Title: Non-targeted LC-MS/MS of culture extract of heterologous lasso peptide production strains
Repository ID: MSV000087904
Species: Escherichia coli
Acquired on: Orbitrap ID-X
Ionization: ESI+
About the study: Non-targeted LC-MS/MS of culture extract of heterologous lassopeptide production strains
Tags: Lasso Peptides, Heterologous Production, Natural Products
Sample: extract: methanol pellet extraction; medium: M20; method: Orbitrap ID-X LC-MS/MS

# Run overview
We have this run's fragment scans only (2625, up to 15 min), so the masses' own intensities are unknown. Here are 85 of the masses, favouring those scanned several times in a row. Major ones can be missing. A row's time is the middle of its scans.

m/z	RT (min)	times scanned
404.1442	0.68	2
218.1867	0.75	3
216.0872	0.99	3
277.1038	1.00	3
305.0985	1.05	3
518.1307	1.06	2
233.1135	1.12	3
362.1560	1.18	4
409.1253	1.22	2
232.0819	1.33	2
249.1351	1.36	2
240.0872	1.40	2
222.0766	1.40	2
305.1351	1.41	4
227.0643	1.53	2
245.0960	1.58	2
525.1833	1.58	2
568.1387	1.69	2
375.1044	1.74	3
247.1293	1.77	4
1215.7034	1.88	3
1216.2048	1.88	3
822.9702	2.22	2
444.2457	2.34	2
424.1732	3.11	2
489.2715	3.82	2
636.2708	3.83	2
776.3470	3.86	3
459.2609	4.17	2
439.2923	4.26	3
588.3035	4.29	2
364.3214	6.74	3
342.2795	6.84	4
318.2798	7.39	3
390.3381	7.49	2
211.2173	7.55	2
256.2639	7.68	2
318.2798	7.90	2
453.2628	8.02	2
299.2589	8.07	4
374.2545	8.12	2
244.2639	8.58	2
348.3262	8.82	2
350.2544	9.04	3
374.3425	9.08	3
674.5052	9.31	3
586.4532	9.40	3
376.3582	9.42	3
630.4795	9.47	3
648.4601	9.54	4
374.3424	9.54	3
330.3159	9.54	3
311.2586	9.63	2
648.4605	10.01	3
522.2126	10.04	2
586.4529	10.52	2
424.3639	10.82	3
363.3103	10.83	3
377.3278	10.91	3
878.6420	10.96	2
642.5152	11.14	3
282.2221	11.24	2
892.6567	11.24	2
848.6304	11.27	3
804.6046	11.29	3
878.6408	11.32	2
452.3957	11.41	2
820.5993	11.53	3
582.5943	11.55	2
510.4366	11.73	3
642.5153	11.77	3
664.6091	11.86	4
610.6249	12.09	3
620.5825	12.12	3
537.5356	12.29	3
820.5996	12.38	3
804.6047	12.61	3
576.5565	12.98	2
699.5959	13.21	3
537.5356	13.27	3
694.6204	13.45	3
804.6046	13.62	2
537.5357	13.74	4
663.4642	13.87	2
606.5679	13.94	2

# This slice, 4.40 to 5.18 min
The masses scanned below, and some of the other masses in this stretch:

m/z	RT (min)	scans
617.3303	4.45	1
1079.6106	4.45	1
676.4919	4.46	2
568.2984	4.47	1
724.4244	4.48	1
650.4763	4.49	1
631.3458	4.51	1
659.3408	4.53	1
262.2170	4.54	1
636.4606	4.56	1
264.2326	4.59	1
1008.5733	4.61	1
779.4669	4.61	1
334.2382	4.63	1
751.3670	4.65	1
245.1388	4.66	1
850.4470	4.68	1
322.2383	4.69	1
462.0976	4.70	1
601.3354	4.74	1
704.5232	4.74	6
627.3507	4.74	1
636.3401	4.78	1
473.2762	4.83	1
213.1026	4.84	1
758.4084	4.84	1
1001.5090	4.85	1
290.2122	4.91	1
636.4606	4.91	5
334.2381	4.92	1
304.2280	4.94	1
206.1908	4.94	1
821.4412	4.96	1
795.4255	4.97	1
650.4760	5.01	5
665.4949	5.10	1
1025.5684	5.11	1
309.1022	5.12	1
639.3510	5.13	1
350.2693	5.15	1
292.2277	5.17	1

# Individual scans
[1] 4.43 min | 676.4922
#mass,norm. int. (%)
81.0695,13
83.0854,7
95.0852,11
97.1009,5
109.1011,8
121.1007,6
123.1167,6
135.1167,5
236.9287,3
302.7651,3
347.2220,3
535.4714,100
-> [M+H]+ of PE 31:1, C36H70NO8P (rule-based lipid annotation).
Peaks:
- 81.0695: C6H9+
- 83.0854: C6H11+
- 95.0852: C7H11+
- 97.1009: C7H13+
- 109.1011: C8H13+
- 121.1007: C9H13+
- 123.1167: C9H15+
- 135.1167: C10H15+
- 535.4714: C34H63O4+

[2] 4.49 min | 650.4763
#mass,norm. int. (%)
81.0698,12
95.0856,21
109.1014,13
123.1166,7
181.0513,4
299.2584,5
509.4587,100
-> [M+H]+ of PE 29:0, C34H68NO8P (rule-based lipid annotation). Sum composition; the individual chains are not resolved.
Peaks:
- 81.0698: C6H9+
- 95.0856: C7H11+
- 109.1014: C8H13+
- 123.1166: C9H15+
- 299.2584: C18H35O3+

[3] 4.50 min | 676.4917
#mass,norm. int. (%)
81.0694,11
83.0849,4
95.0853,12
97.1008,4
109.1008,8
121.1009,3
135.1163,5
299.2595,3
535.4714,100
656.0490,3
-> Lipid: PE 31:1 (C36H70NO8P, [M+H]+).
Peaks:
- 81.0694: C6H9+
- 83.0849: C6H11+
- 95.0853: C7H11+
- 97.1008: C7H13+
- 109.1008: C8H13+
- 135.1163: C10H15+
- 535.4714: C34H63O4+

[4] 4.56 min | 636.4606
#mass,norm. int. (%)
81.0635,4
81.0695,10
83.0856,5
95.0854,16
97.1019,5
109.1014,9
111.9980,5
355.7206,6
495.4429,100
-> Fragments are those of a phosphatidylethanolamine. Mass fits PE 28:0, C33H66NO8P, as [M+H]+.
Peaks:
- 81.0695: C6H9+
- 83.0856: C6H11+
- 95.0854: C7H11+
- 97.1019: C7H13+
- 109.1014: C8H13+

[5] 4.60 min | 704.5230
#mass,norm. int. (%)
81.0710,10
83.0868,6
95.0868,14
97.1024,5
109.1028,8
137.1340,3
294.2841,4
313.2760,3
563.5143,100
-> Ion formula C38H75NO8P+; adduct and structure open. Confidence 0.91.
Peaks:
- 563.5143: C33H72O4P+

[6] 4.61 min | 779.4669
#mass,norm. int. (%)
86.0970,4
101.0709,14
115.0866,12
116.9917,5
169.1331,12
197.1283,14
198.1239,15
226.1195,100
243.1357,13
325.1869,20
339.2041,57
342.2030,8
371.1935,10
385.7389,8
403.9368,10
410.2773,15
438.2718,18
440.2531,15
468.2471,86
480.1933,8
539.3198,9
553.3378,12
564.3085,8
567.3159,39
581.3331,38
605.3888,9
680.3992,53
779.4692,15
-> Ion C37H63N8O10+, likely [M+H]+ of C37H62N8O10; structure open. Confidence 0.92.
Peaks:
- 101.0709: C4H9N2O+
- 115.0866: C5H11N2O+
- 169.1331: C9H17N2O+
- 197.1283: C10H17N2O2+
- 198.1239: C9H16N3O2+
- 226.1195: C12H18O4+•
- 243.1357: C12H15N6+
- 339.2041: C17H23N8+
- 438.2718: C21H36N5O5+
- 440.2531: C25H34N3O4+
- 567.3159: C30H47O10+
- 581.3331: C31H49O10+
- 779.4692: C37H63N8O10+ (precursor)

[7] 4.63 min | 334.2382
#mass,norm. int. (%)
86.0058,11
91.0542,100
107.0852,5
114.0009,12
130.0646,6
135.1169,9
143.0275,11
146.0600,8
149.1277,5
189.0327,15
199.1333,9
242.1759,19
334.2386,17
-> Ion formula C20H32NO3+; adduct and structure open. Confidence 1.00.
Chance of each structure for C20H32NO3 [M]+:
- C[N+](C)(CCCCC(=O)CCCCCC(=O)O)Cc1ccccc1 (in silico), p=0.11
- other, p=0.89
Peaks:
- 91.0542: C7H7+
- 107.0852: C8H11+
- 130.0646: C9H8N+
- 135.1169: C10H15+
- 146.0600: C9H8NO+
- 199.1333: C11H19O3+
- 334.2386: C20H32NO3+ (precursor)

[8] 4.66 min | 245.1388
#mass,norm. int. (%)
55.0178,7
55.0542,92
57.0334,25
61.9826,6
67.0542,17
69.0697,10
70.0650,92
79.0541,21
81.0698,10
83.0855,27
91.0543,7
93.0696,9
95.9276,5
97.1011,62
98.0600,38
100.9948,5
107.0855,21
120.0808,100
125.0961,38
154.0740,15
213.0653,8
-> Neutral losses: C3H9NO2 to 154.0740, C6H10O5 to 83.0855. By mass alone: 125.0961 C8H13O+, 120.0808 C8H10N+, 107.0855 C8H11+, 98.0600 C5H8NO+, 97.1011 C7H13+, 93.0696 C7H9+, 83.0855 C6H11+, 81.0698 C6H9+, 79.0541 C6H7+, 70.0650 C4H8N+, 69.0697 C5H9+, 67.0542 C5H7+, 57.0334 C3H5O+, 55.0542 C4H7+, 55.0178 C3H3O+. Commonly read as 120.0808 (phenylalanine immonium), 70.0650 (proline immonium), though other structures fit.

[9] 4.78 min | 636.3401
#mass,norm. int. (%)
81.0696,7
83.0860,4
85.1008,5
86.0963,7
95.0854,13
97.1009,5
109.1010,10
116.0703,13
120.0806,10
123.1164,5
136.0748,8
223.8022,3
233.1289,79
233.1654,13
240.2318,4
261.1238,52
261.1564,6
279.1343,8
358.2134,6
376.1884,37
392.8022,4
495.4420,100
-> Ion C34H46N5O7+, likely [M+H]+ of C34H45N5O7; structure open. Confidence 0.94.
Chance of each structure for C34H45N5O7 [M+H]+:
- CC(C)CC(NC(=O)C(N)Cc1ccccc1)C(=O)N1CCCC1C(=O)NC(Cc1ccc(O)cc1)C(=O)N1CCCC1C(=O)O (in silico), p=0.06
- CCC(C)C(NC(=O)C(N)Cc1ccccc1)C(=O)N1CCCC1C(=O)NC(Cc1ccc(O)cc1)C(=O)N1CCCC1C(=O)O (in silico), p=0.05
- other, p=0.89
Peaks:
- 81.0696: C6H9+
- 85.1008: C6H13+
- 86.0963: C5H12N+
- 95.0854: C7H11+
- 97.1009: C7H13+
- 109.1010: C8H13+
- 116.0703: C5H10NO2+
- 120.0806: C8H10N+
- 123.1164: C9H15+
- 136.0748: C8H10NO+
- 233.1289: C13H17N2O2+
- 233.1654: C14H21N2O+
- 240.2318: C15H30NO+
- 261.1238: C14H17N2O3+
- 279.1343: C14H19N2O4+

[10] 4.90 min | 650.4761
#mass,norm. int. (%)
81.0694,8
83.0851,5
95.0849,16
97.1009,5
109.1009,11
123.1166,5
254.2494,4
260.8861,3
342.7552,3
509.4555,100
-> PE 29:0, C34H68NO8P, [M+H]+; phosphatidylethanolamine by its class-specific fragments. Only the total of carbons and double bonds is known.
Peaks:
- 81.0694: C6H9+
- 83.0851: C6H11+
- 95.0849: C7H11+
- 97.1009: C7H13+
- 109.1009: C8H13+
- 123.1166: C9H15+
- 509.4555: C32H61O4+

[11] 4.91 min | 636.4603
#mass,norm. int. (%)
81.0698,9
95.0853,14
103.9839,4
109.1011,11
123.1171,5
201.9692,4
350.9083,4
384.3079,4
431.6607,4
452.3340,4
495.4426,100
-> phosphatidylethanolamine; PE 28:0; C33H66NO8P; [M+H]+. Only the total of carbons and double bonds is known.
Peaks:
- 81.0698: C6H9+
- 95.0853: C7H11+
- 109.1011: C8H13+
- 123.1171: C9H15+

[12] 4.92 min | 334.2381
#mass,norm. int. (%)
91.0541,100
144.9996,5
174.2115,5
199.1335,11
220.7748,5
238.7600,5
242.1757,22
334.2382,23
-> Ion formula C20H32NO3+; adduct and structure open. Confidence 1.00.
Chance of each structure for C20H32NO3 [M]+:
- C[N+](C)(CCCCC(=O)CCCCCC(=O)O)Cc1ccccc1 (in silico), p=0.11
- other, p=0.89
Peaks:
- 91.0541: C7H7+
- 199.1335: C11H19O3+
- 242.1757: C13H24NO3+
- 334.2382: C20H32NO3+ (precursor)

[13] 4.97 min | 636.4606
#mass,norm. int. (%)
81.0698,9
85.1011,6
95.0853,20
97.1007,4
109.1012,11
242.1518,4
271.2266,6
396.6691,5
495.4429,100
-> phosphatidylethanolamine; PE 28:0; C33H66NO8P; [M+H]+.
Peaks:
- 81.0698: C6H9+
- 85.1011: C6H13+
- 95.0853: C7H11+
- 97.1007: C7H13+
- 109.1012: C8H13+
- 242.1518: C9H25NO4P+
- 271.2266: C16H31O3+

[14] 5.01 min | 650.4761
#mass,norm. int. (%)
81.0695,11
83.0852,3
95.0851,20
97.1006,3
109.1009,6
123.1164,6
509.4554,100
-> PE 29:0, C34H68NO8P, [M+H]+; phosphatidylethanolamine by its class-specific fragments.
Peaks:
- 81.0695: C6H9+
- 95.0851: C7H11+
- 109.1009: C8H13+
- 123.1164: C9H15+
- 509.4554: C32H61O4+

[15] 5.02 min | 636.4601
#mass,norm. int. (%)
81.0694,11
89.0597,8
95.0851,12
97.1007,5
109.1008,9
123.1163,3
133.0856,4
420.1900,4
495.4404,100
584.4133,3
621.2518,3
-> Level 3: PE 28:0 | C33H66NO8P | [M+H]+. Only the total of carbons and double bonds is known.
Peaks:
- 81.0694: C6H9+
- 95.0851: C7H11+
- 97.1007: C7H13+
- 109.1008: C8H13+
- 495.4404: C31H59O4+

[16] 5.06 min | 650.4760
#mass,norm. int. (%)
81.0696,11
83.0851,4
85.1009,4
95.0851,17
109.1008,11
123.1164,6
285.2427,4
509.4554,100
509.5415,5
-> Fragments are those of a phosphatidylethanolamine. Mass fits PE 29:0, C34H68NO8P, as [M+H]+.
Peaks:
- 81.0696: C6H9+
- 85.1009: C6H13+
- 95.0851: C7H11+
- 109.1008: C8H13+
- 123.1164: C9H15+
- 509.4554: C32H61O4+

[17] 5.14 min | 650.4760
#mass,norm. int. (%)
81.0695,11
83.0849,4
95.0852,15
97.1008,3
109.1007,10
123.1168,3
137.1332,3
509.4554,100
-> Fragments are those of a phosphatidylethanolamine. Mass fits PE 29:0, C34H68NO8P, as [M+H]+. Sum composition; the individual chains are not resolved.
Peaks:
- 81.0695: C6H9+
- 83.0849: C6H11+
- 95.0852: C7H11+
- 109.1007: C8H13+
- 509.4554: C32H61O4+

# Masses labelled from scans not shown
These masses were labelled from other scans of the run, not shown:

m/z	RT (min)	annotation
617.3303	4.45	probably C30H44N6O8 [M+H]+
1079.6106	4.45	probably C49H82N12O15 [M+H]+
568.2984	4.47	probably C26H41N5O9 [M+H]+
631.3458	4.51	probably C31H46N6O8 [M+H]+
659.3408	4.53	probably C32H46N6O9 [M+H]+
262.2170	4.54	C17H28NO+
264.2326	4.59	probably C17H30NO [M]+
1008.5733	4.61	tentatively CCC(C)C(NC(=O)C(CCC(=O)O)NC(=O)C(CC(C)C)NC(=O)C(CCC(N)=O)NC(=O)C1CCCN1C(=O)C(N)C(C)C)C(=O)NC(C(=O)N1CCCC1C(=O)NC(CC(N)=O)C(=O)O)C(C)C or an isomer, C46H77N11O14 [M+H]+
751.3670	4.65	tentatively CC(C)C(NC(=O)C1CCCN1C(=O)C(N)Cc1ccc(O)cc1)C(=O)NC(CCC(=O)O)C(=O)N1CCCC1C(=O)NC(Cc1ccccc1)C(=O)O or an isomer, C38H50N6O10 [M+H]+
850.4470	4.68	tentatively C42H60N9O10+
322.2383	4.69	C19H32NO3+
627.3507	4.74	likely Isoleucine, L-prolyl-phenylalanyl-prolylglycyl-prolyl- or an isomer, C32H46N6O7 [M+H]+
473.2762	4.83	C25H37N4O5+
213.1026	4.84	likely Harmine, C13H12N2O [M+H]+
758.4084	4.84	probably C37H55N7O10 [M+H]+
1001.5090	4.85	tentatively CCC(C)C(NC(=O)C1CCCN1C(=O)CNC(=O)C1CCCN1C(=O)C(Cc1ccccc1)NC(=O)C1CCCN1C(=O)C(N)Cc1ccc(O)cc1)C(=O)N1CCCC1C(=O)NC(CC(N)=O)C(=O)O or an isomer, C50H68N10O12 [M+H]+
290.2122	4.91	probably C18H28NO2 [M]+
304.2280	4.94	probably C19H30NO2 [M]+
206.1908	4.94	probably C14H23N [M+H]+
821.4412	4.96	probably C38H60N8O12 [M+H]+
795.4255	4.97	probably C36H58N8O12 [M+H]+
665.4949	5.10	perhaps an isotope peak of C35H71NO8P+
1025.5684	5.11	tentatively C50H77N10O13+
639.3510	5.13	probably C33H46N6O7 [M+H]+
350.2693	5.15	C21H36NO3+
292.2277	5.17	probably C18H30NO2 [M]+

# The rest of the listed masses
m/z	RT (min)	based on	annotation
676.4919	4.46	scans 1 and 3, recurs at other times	PE 31:1, C36H70NO8P [M+H]+ (perhaps background, or a peak's tail)
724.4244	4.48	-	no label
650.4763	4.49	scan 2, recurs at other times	PE 29:0, C34H68NO8P [M+H]+ (perhaps background, or a peak's tail)
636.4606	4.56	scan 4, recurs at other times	PE 28:0, C33H66NO8P [M+H]+ (perhaps background, or a peak's tail)
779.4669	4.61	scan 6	probably C37H62N8O10 [M+H]+
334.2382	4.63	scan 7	C20H32NO3+
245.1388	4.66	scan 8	no label
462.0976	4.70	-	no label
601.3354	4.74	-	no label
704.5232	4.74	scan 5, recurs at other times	C38H75NO8P+ (perhaps background, or a peak's tail)
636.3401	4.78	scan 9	probably C34H45N5O7 [M+H]+
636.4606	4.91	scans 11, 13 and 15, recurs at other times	PE 28:0, C33H66NO8P [M+H]+ (perhaps background, or a peak's tail)
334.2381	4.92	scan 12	C20H32NO3+
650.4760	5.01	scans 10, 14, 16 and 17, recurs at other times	PE 29:0, C34H68NO8P [M+H]+ (perhaps background, or a peak's tail)
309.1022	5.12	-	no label